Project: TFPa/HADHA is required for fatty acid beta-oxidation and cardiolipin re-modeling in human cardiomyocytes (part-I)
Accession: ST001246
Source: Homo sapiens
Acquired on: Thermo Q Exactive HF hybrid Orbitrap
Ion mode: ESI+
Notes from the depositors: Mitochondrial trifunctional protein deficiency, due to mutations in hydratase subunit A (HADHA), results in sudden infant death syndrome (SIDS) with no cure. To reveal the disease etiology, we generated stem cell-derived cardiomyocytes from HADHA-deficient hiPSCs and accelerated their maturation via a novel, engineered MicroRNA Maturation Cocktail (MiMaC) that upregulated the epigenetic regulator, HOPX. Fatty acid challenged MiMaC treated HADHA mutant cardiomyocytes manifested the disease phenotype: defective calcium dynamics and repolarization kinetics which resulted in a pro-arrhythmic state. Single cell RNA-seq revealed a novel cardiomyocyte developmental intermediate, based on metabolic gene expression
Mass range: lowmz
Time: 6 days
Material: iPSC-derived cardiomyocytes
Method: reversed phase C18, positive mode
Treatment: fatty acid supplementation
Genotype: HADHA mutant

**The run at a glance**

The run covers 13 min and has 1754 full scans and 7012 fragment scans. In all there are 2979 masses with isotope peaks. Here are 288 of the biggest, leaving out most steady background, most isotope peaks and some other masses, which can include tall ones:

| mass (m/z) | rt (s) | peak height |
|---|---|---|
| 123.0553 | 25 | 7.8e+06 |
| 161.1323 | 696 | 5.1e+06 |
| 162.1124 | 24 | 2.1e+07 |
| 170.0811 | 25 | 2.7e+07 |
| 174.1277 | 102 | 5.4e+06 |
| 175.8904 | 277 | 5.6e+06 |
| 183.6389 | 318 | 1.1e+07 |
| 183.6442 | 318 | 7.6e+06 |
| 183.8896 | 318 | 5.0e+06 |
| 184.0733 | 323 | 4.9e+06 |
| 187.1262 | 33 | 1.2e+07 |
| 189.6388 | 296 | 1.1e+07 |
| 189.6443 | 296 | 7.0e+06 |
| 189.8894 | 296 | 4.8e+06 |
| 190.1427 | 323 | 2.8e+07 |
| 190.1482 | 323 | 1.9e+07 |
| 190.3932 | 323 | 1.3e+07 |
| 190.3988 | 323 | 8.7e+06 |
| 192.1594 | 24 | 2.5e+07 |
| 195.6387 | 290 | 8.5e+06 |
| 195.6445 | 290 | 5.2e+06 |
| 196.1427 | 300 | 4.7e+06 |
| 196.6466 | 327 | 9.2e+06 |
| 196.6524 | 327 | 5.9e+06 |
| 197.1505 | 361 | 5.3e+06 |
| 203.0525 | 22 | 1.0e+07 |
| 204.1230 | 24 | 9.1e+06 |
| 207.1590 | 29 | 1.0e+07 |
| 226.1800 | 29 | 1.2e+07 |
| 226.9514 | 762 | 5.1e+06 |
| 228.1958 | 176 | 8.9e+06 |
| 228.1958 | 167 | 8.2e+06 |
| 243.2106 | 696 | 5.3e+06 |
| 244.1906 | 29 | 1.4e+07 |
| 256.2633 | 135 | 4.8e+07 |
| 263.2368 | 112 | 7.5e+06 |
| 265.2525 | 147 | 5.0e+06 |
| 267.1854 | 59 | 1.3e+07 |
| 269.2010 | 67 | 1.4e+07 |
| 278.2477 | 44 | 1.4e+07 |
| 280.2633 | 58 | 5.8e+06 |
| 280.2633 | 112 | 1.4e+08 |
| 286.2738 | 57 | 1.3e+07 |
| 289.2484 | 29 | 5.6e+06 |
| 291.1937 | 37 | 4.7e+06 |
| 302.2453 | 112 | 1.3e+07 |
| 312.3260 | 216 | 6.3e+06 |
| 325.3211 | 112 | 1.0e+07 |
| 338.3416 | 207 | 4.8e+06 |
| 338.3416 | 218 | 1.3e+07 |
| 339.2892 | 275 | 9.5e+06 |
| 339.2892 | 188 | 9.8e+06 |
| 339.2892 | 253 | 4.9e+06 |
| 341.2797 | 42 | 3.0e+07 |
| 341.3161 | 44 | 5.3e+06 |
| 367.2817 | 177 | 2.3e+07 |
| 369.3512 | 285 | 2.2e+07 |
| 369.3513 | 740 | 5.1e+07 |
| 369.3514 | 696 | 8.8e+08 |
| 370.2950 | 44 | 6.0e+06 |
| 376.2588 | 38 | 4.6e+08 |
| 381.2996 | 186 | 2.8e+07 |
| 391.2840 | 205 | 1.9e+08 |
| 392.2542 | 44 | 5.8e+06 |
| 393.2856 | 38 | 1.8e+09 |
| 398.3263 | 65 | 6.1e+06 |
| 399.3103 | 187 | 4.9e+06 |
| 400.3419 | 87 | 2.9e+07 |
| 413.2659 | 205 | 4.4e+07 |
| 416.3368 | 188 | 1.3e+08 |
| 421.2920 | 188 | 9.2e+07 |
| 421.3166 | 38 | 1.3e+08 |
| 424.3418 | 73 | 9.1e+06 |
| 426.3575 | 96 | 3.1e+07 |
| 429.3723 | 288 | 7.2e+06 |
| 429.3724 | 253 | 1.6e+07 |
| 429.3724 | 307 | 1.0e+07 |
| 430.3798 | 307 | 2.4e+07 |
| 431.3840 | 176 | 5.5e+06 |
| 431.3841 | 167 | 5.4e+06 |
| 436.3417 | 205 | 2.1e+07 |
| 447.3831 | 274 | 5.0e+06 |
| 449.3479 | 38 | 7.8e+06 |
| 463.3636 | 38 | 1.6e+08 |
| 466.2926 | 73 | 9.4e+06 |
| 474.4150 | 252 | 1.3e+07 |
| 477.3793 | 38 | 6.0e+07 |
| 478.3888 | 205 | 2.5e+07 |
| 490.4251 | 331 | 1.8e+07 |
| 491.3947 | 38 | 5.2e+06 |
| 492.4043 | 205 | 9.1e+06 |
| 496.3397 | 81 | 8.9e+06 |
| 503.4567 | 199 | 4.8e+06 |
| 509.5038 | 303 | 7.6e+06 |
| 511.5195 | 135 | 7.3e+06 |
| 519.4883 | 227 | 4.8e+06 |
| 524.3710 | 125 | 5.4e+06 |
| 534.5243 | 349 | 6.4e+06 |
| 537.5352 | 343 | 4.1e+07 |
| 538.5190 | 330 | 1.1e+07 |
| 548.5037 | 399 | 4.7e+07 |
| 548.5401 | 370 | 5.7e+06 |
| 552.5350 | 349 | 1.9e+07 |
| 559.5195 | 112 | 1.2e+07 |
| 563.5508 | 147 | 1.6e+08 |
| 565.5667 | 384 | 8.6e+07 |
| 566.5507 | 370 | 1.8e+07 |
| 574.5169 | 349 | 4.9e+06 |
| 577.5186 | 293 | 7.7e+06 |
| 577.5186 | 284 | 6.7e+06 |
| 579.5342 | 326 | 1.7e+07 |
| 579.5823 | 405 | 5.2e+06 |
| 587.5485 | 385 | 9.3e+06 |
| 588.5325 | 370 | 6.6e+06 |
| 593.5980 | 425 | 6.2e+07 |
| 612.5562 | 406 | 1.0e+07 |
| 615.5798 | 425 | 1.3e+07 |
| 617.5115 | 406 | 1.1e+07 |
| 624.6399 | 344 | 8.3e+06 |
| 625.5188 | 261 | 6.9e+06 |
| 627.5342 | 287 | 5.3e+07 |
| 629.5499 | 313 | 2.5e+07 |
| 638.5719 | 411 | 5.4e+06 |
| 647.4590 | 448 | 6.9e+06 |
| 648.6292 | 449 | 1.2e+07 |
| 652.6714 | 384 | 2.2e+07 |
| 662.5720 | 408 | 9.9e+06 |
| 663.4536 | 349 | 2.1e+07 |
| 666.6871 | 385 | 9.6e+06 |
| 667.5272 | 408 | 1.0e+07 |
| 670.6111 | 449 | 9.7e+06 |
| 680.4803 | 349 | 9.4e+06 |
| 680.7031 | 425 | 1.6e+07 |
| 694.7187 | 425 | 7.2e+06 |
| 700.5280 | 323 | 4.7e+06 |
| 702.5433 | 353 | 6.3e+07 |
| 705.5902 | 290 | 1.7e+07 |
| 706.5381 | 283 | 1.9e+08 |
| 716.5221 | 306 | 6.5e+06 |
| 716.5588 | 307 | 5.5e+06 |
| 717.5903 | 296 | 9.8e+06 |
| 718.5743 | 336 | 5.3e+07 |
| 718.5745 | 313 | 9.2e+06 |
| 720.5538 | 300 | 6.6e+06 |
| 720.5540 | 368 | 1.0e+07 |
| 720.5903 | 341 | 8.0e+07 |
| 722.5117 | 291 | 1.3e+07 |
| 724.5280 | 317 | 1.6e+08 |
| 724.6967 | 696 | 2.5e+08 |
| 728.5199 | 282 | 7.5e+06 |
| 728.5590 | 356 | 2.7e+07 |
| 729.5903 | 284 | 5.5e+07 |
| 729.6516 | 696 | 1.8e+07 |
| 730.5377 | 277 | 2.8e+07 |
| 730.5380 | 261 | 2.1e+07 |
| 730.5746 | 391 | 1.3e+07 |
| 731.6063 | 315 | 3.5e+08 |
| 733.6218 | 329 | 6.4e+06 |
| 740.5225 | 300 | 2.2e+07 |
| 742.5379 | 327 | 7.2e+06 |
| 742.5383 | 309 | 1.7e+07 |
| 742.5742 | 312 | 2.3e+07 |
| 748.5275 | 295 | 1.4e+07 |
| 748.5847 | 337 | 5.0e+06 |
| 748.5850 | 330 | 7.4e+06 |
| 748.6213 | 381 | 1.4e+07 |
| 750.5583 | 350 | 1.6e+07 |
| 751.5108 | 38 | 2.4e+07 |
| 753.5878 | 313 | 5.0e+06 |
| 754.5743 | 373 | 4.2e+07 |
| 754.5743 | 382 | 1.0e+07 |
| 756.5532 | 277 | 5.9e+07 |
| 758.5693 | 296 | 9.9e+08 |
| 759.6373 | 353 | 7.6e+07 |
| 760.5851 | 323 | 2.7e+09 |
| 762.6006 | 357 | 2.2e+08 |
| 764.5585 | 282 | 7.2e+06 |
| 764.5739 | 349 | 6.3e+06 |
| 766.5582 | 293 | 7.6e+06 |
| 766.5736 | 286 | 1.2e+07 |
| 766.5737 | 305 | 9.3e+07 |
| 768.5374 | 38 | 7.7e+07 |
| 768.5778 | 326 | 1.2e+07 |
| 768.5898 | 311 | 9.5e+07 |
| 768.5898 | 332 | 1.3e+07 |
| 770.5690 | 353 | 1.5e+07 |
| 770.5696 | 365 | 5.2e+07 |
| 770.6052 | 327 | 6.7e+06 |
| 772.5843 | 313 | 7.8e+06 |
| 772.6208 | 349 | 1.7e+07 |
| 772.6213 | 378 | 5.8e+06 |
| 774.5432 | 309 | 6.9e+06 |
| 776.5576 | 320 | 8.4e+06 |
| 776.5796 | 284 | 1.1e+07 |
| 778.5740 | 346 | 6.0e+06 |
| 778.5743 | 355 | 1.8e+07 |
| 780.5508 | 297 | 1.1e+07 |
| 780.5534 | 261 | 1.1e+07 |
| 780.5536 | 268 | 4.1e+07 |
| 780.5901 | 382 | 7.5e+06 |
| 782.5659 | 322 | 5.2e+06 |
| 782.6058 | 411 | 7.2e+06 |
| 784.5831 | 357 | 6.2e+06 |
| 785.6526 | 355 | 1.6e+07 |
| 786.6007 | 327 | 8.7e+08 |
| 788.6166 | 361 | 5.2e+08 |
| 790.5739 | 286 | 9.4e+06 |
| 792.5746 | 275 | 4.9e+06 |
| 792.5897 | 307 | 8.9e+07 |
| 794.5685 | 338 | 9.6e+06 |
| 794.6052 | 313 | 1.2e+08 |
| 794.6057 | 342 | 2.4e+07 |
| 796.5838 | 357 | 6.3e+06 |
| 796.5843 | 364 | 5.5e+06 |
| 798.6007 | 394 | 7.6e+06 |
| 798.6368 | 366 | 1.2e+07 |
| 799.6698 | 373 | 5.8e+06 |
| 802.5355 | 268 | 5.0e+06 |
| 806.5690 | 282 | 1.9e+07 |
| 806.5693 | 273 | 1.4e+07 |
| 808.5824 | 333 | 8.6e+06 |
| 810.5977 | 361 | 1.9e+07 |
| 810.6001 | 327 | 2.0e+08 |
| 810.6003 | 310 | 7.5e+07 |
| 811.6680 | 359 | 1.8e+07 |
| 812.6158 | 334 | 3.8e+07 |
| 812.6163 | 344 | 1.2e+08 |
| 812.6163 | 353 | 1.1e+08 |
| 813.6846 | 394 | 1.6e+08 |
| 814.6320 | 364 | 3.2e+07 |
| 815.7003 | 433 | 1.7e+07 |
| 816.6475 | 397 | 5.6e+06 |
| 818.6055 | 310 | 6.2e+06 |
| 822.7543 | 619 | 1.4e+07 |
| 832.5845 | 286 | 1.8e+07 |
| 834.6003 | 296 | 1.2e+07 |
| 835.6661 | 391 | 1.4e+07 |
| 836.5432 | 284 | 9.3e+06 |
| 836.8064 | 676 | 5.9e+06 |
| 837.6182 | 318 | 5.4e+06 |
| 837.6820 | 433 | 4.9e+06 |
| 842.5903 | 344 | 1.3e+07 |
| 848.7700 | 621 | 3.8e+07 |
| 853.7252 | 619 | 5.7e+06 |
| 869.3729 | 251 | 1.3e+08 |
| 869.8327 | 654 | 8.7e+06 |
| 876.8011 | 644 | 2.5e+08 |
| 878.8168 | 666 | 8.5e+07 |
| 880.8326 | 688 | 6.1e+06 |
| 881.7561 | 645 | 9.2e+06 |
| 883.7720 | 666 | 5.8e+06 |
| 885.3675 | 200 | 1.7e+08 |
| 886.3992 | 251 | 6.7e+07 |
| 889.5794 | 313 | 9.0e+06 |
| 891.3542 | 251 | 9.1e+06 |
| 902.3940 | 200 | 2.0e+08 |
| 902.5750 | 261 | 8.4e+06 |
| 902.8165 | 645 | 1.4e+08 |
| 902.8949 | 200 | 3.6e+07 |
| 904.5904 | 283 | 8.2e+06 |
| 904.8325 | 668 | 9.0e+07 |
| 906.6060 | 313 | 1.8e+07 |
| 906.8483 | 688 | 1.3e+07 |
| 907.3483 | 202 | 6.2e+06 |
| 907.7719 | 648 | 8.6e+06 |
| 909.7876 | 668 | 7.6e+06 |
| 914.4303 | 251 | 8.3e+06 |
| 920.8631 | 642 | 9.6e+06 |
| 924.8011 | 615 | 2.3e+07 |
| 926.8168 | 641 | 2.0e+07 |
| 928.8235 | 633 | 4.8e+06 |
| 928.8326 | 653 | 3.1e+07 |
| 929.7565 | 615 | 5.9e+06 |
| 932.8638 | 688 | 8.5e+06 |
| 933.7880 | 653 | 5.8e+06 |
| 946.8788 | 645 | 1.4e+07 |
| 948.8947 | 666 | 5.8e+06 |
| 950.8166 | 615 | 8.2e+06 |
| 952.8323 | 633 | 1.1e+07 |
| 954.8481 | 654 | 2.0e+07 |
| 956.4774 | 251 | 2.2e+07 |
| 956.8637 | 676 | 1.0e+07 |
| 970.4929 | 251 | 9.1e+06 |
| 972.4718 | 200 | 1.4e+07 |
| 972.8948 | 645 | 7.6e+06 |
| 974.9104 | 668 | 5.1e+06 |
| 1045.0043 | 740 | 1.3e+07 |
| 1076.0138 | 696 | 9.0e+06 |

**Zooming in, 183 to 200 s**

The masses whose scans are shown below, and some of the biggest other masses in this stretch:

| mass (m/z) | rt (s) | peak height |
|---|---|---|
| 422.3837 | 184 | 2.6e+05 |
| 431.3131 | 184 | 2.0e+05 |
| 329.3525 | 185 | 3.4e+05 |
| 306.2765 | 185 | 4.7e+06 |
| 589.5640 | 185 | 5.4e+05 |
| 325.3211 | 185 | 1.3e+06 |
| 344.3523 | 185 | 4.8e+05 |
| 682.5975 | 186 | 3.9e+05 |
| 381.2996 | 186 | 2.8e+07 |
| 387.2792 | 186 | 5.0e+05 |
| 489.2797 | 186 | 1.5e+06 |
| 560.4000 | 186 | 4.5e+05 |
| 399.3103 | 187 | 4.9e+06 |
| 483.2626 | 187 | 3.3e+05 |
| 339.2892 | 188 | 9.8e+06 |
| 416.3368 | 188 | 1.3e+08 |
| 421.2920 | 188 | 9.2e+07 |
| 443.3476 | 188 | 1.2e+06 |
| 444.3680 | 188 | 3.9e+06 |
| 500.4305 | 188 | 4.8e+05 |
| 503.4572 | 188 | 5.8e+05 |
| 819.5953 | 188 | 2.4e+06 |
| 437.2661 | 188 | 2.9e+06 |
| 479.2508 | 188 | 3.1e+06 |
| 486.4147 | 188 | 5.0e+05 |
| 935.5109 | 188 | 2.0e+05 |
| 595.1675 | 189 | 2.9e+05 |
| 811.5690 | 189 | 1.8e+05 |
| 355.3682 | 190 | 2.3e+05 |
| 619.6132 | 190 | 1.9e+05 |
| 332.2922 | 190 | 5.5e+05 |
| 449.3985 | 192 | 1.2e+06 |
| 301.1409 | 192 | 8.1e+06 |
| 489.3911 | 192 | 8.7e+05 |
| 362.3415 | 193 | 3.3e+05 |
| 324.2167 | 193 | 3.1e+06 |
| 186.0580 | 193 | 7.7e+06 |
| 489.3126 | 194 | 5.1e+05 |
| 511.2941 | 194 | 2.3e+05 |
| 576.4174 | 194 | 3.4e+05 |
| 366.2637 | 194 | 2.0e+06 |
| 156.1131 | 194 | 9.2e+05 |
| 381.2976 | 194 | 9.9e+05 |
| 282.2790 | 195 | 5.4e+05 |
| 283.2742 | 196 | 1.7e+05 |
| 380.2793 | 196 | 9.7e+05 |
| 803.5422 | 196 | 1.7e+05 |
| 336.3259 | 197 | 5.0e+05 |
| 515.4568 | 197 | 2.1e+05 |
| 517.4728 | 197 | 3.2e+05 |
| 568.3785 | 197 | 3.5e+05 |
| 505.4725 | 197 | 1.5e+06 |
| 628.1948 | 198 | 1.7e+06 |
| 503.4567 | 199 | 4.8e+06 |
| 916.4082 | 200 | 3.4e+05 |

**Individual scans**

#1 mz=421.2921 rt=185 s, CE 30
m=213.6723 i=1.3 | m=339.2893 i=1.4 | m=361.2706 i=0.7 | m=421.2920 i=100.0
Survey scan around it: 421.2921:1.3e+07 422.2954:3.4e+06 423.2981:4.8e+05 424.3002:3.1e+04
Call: Best ion formula, uncertain: C23H42NaO5+.
Peak formulas, by exact mass: 421.2920 C23H42NaO5+ precursor; 361.2706 C21H38NaO3+ loss of C2H4O2; 339.2893 C21H39O3+ loss of C2H3NaO2

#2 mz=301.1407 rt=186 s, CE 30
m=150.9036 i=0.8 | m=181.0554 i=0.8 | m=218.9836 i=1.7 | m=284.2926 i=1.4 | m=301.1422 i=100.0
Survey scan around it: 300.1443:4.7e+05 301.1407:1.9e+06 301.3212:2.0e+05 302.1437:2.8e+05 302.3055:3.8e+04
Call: Ion formula C16H22NaO4+; adduct and structure open. A better scan would help confirm this.

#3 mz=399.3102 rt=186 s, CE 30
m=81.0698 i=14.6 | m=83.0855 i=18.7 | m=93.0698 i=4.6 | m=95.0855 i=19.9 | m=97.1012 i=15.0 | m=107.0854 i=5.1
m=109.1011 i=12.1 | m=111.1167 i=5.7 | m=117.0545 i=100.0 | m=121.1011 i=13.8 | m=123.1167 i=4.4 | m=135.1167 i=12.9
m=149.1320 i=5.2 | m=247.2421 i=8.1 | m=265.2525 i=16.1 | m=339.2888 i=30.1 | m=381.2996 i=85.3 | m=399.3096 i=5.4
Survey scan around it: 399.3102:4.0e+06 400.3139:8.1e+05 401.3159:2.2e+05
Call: Elutes with scan 1, and together they fit one molecule, C23H42O5, as [M+Na]+ there and [M+H]+ here. That would make the ion C23H43O5+.
Peak formulas, by exact mass: 399.3096 C23H43O5+ precursor; 381.2996 C23H41O4+ loss of H2O; 339.2888 C21H39O3+ loss of C2H4O2; 265.2525 C18H33O+ loss of C5H10O4; 247.2421 C18H31+ loss of C5H12O5; 149.1320 C11H17+; 135.1167 C10H15+; 123.1167 C9H15+; 121.1011 C9H13+; 117.0545 C5H9O3+; 111.1167 C8H15+; 109.1011 C8H13+; 107.0854 C8H11+; 97.1012 C7H13+; 95.0855 C7H11+; 93.0698 C7H9+; 83.0855 C6H11+; 81.0698 C6H9+

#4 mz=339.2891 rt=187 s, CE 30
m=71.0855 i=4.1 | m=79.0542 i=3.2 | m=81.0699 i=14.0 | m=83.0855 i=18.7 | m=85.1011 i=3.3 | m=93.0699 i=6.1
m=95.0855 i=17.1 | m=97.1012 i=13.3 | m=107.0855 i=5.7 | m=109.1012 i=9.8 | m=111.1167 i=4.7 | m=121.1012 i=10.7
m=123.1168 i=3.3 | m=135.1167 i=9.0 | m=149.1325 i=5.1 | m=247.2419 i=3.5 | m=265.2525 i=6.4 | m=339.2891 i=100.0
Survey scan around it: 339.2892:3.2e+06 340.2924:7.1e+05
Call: Comes out with scan 1, which has this ion among its fragments, so it may be a piece broken off in the ion source. Without that clue: Ion formula C21H39O3+; adduct and structure open. Class: Glycerolipids. May be an in-source fragment.
Peak formulas, by exact mass: 339.2891 C21H39O3+ precursor; 265.2525 C18H33O+ loss of C3H6O2; 247.2419 C18H31+ loss of C3H8O3; 149.1325 C11H17+ loss of C10H22O3; 135.1167 C10H15+; 123.1168 C9H15+; 121.1012 C9H13+; 111.1167 C8H15+; 109.1012 C8H13+; 107.0855 C8H11+; 97.1012 C7H13+; 95.0855 C7H11+; 93.0699 C7H9+; 85.1011 C6H13+; 83.0855 C6H11+; 81.0699 C6H9+; 79.0542 C6H7+; 71.0855 C5H11+

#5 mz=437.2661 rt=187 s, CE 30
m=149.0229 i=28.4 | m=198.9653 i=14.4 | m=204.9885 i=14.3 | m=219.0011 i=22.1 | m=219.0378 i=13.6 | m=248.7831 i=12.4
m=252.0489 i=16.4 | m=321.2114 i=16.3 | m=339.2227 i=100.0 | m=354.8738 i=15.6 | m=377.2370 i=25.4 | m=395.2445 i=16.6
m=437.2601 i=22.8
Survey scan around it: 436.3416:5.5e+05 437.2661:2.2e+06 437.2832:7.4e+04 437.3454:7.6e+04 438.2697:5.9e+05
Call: Comes out with scan 1, and together they fit one molecule, C23H42O5, as [M+Na]+ there and [M+K]+ here. The ion is then C23H42KO5+.

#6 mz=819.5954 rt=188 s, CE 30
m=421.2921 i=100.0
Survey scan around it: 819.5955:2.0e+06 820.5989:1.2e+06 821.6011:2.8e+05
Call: Comes out with scan 1, and together they fit one molecule, C23H42O5, as [M+Na]+ there and [2M+Na]+ here. That would make the ion C46H84NaO10+.
Peak formulas, by exact mass: 421.2921 C23H42NaO5+

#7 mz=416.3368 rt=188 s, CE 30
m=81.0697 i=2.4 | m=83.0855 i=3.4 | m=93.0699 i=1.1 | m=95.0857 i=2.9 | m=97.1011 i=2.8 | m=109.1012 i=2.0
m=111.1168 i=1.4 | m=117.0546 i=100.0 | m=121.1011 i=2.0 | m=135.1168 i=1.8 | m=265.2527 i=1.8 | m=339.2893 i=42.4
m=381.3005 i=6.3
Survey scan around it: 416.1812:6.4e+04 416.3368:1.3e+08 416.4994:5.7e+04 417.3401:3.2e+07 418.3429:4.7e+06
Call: Comes out with scan 1, and the two masses fit one molecule, C23H42O5, as [M+Na]+ there and [M+NH4]+ here. So this ion is probably C23H46NO5+.
Peak formulas, by exact mass: 381.3005 C23H41O4+ loss of H2O + NH3; 339.2893 C21H39O3+ loss of C2H7NO2; 117.0546 C5H9O3+

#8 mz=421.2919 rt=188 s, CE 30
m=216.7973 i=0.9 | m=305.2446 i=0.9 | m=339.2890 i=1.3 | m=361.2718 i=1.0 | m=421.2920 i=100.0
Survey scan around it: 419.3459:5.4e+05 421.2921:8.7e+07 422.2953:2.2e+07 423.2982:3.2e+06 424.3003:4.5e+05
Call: Best ion formula, uncertain: C23H42NaO5+.
Peak formulas, by exact mass: 421.2920 C23H42NaO5+ precursor; 361.2718 C21H38NaO3+ loss of C2H4O2; 339.2890 C21H39O3+ loss of C2H3NaO2; 305.2446 C18H34NaO2+ loss of C5H8O3

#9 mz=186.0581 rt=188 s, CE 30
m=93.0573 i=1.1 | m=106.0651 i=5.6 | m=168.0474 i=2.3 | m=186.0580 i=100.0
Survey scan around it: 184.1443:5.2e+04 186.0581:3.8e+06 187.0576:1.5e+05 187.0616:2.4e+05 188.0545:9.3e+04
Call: Best ion formula, uncertain: C8H12NO2S+. The call may need more than this one scan.
Peak formulas, by exact mass: 186.0580 C8H12NO2S+ precursor; 168.0474 C8H10NOS+ loss of H2O; 106.0651 C7H8N+ loss of CH4O2S; 93.0573 C6H7N+•

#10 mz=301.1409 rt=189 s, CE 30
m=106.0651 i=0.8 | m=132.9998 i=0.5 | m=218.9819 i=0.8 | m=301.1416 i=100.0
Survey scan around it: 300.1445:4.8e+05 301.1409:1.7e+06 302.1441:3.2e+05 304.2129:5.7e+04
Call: Ion formula C16H22NaO4+; adduct and structure open. A better scan would help confirm this.

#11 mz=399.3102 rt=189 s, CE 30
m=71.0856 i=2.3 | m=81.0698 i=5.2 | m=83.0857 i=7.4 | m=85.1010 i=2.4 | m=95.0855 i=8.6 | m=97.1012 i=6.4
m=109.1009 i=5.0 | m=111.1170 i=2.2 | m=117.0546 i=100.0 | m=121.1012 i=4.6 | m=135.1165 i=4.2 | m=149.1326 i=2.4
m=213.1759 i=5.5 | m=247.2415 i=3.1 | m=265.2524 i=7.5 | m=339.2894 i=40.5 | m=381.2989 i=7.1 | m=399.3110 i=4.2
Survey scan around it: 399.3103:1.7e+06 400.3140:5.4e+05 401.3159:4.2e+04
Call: Appears at about the same time as scan 1, and together they fit one molecule, C23H42O5, as [M+Na]+ there and [M+H]+ here. So this ion is probably C23H43O5+.
Peak formulas, by exact mass: 399.3110 C23H43O5+ precursor; 381.2989 C23H41O4+ loss of H2O; 339.2894 C21H39O3+ loss of C2H4O2; 265.2524 C18H33O+ loss of C5H10O4; 135.1165 C10H15+; 121.1012 C9H13+; 117.0546 C5H9O3+; 109.1009 C8H13+; 97.1012 C7H13+; 95.0855 C7H11+; 83.0857 C6H11+; 81.0698 C6H9+

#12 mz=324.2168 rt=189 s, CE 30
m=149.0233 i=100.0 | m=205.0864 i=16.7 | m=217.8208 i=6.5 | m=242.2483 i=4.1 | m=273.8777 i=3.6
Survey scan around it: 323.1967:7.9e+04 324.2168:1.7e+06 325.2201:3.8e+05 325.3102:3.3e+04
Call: Likely formula C18H26O4 ([M+NH4]+, ion C18H30NO4+). Class: Benzene and substituted derivatives.
Candidates for C18H26O4 [M+NH4]+, with the chance of each: 1-O-butyl 2-O-hexyl benzene-1,2-dicarboxylate, CCCCCCOC(=O)c1ccccc1C(=O)OCCCC, p=0.10; none of these, p=0.90
Peak formulas, by exact mass: 149.0233 C8H5O3+

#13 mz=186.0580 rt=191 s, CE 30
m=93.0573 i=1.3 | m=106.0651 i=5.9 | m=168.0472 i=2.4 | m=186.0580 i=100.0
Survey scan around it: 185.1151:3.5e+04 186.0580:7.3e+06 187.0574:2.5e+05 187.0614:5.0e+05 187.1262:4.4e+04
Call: Best ion formula, uncertain: C8H12NO2S+. The call may need more than this one scan.
Peak formulas, by exact mass: 186.0580 C8H12NO2S+ precursor; 168.0472 C8H10NOS+ loss of H2O; 106.0651 C7H8N+ loss of CH4O2S; 93.0573 C6H7N+•

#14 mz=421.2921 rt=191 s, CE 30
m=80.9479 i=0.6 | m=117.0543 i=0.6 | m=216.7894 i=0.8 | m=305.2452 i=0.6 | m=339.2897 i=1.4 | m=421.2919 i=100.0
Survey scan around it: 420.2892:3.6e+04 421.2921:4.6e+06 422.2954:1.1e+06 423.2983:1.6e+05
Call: Best ion formula, uncertain: C23H42NaO5+.
Peak formulas, by exact mass: 421.2919 C23H42NaO5+ precursor; 339.2897 C21H39O3+ loss of C2H3NaO2; 305.2452 C18H34NaO2+ loss of C5H8O3; 117.0543 C5H9O3+

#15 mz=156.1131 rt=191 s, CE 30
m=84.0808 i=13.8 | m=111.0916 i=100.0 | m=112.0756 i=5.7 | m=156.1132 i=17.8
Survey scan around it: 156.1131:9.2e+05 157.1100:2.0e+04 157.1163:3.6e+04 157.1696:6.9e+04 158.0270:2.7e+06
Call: Likely formula C7H13N3O ([M+H]+, ion C7H14N3O+). Class: Carboxylic acids and derivatives.
Peak formulas, by exact mass: 156.1132 C7H14N3O+ precursor; 112.0756 C6H10NO+ loss of CH4N2; 111.0916 C6H11N2+ loss of CH3NO; 84.0808 C5H10N+ loss of C2H4N2O

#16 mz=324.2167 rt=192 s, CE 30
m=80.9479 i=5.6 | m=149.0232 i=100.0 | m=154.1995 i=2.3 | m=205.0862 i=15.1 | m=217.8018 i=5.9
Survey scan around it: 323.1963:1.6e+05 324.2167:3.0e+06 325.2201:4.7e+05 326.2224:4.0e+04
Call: Likely formula C18H26O4 ([M+NH4]+, ion C18H30NO4+). Class: Benzene and substituted derivatives.
Candidates for C18H26O4 [M+NH4]+, with the chance of each: 1-O-butyl 2-O-hexyl benzene-1,2-dicarboxylate, CCCCCCOC(=O)c1ccccc1C(=O)OCCCC, p=0.12; none of these, p=0.88
Peak formulas, by exact mass: 149.0232 C8H5O3+

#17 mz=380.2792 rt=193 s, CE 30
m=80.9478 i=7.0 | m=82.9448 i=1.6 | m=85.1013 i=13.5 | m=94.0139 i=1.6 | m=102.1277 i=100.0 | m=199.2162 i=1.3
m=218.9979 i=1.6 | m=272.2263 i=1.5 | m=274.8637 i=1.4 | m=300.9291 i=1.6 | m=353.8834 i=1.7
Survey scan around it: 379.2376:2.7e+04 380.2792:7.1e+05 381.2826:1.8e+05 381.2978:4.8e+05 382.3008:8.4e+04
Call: Best ion formula, uncertain: C22H38NO4+.
Peak formulas, by exact mass: 102.1277 C6H16N+; 85.1013 C6H13+

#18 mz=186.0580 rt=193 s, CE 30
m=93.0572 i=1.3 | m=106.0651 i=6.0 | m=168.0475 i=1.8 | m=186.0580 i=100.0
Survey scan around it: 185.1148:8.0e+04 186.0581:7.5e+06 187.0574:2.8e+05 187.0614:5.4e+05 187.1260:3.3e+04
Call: Best ion formula, uncertain: C8H12NO2S+. The call may need more than this one scan.
Peak formulas, by exact mass: 186.0580 C8H12NO2S+ precursor; 168.0475 C8H10NOS+ loss of H2O; 106.0651 C7H8N+ loss of CH4O2S; 93.0572 C6H7N+•

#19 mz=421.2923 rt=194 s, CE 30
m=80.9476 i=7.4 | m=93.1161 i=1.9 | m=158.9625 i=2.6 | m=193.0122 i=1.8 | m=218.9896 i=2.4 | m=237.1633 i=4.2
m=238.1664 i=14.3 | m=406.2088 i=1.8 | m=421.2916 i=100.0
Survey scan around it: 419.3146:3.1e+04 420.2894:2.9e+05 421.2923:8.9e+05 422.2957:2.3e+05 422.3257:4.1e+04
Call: Best ion formula, uncertain: C23H42NaO5+. A better scan would help confirm this.

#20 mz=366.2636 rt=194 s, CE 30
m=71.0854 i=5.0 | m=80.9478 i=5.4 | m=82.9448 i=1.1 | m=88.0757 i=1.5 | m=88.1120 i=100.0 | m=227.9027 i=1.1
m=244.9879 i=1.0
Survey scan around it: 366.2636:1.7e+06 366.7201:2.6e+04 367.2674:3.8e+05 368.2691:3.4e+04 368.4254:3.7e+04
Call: Best ion formula, uncertain: C21H36NO4+.
Peak formulas, by exact mass: 88.1120 C5H14N+; 71.0854 C5H11+

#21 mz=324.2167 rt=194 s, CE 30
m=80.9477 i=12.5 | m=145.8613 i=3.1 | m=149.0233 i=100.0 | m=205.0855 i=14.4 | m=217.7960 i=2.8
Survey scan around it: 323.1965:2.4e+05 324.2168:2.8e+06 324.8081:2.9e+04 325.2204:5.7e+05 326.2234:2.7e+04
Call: Likely formula C18H26O4 ([M+NH4]+, ion C18H30NO4+). Class: Benzene and substituted derivatives.
Candidates for C18H26O4 [M+NH4]+, with the chance of each: 1-O-butyl 2-O-hexyl benzene-1,2-dicarboxylate, CCCCCCOC(=O)c1ccccc1C(=O)OCCCC, p=0.12; none of these, p=0.88
Peak formulas, by exact mass: 149.0233 C8H5O3+

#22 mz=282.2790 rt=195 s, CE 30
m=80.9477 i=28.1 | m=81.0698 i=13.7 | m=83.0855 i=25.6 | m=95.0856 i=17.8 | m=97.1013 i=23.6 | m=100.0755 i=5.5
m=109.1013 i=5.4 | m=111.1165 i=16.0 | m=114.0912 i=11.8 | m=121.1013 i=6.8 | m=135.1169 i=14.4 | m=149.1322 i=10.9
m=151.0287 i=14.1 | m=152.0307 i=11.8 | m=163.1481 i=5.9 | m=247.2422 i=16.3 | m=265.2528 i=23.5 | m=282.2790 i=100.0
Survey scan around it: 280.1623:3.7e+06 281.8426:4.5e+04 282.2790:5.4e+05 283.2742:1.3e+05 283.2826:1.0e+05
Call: Ion formula C18H36NO+; adduct and structure open. Class: Fatty Acyls.
Peak formulas, by exact mass: 282.2790 C18H36NO+ precursor; 265.2528 C18H33O+ loss of NH3; 247.2422 C18H31+ loss of H2O + NH3; 149.1322 C11H17+; 135.1169 C10H15+; 121.1013 C9H13+; 114.0912 C6H12NO+ loss of C12H24; 111.1165 C8H15+ loss of C10H21NO; 109.1013 C8H13+ loss of C10H23NO; 100.0755 C5H10NO+ loss of C13H26; 97.1013 C7H13+ loss of C11H23NO; 95.0856 C7H11+ loss of C11H25NO; 83.0855 C6H11+ loss of C12H25NO; 81.0698 C6H9+

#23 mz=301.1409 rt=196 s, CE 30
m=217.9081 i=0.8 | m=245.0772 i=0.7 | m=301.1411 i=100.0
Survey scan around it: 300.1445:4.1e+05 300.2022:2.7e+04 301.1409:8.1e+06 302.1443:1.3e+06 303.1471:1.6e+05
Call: Ion formula C16H22NaO4+; adduct and structure open.

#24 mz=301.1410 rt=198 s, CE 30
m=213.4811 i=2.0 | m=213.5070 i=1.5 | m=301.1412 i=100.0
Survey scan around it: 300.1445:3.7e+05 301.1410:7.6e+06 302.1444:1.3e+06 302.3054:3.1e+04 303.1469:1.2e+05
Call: Ion formula C16H22NaO4+; adduct and structure open. A better scan would help confirm this.

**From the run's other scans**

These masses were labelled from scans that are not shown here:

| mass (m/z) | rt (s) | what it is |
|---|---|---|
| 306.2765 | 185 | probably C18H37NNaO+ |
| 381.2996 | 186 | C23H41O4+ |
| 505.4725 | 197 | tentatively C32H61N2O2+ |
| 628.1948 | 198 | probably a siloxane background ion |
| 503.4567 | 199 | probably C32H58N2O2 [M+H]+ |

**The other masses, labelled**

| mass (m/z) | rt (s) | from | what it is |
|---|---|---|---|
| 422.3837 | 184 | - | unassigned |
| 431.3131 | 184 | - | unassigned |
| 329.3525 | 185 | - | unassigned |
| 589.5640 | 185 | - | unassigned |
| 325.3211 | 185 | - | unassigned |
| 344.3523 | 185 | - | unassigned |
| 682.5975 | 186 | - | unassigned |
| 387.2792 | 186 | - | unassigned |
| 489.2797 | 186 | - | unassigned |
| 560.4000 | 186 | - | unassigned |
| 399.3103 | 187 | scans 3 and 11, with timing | probably [M+H]+ of the molecule that gives 416.3368 (C23H42O5) |
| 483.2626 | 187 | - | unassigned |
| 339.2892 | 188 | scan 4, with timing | C21H39O3+, probably an in-source fragment of the molecule that gives 416.3368 (C23H42O5) |
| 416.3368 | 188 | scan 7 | C23H46NO5+, which with 399.3103, 421.2920, 437.2661, 819.5953 and 339.2892 fits [M+NH4]+ of C23H42O5 |
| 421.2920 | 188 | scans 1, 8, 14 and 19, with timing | probably [M+Na]+ of the molecule that gives 416.3368 (C23H42O5) |
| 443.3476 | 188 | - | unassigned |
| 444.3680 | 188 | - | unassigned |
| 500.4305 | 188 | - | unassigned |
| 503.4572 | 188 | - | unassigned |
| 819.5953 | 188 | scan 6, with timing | probably [2M+Na]+ of the molecule that gives 416.3368 (C23H42O5) |
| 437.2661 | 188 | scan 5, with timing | probably [M+K]+ of the molecule that gives 416.3368 (C23H42O5) |
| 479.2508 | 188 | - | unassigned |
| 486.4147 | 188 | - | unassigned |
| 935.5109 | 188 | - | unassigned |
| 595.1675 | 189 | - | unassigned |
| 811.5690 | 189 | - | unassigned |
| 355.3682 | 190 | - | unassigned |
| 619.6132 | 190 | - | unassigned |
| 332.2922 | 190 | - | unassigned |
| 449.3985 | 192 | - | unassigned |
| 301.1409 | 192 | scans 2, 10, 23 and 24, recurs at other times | probably C16H22NaO4+ (perhaps background, or a peak's tail) |
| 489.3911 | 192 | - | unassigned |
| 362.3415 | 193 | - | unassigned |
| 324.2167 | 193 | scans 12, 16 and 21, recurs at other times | probably C18H26O4 [M+NH4]+ (perhaps background, or a peak's tail) |
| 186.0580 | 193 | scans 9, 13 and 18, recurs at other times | tentatively C8H12NO2S+ (perhaps background, or a peak's tail) |
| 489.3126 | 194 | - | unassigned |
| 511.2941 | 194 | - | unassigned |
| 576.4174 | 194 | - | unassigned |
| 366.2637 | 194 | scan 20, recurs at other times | tentatively C21H36NO4+ (perhaps background, or a peak's tail) |
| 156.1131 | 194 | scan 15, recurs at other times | probably C7H13N3O [M+H]+ (perhaps background, or a peak's tail) |
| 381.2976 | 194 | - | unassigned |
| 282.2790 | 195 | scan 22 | C18H36NO+ |
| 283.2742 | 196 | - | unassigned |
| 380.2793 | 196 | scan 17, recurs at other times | tentatively C22H38NO4+ (perhaps background, or a peak's tail) |
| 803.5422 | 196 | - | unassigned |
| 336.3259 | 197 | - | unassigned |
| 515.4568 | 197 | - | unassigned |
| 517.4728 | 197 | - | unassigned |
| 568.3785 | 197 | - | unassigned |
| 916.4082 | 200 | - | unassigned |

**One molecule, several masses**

- At 188 s, 6 masses probably come from one molecule, C23H42O5: 416.3368 [M+NH4]+, 399.3103 [M+H]+, 421.2920 [M+Na]+, 437.2661 [M+K]+, 819.5953 [2M+Na]+ and 339.2892 fragment.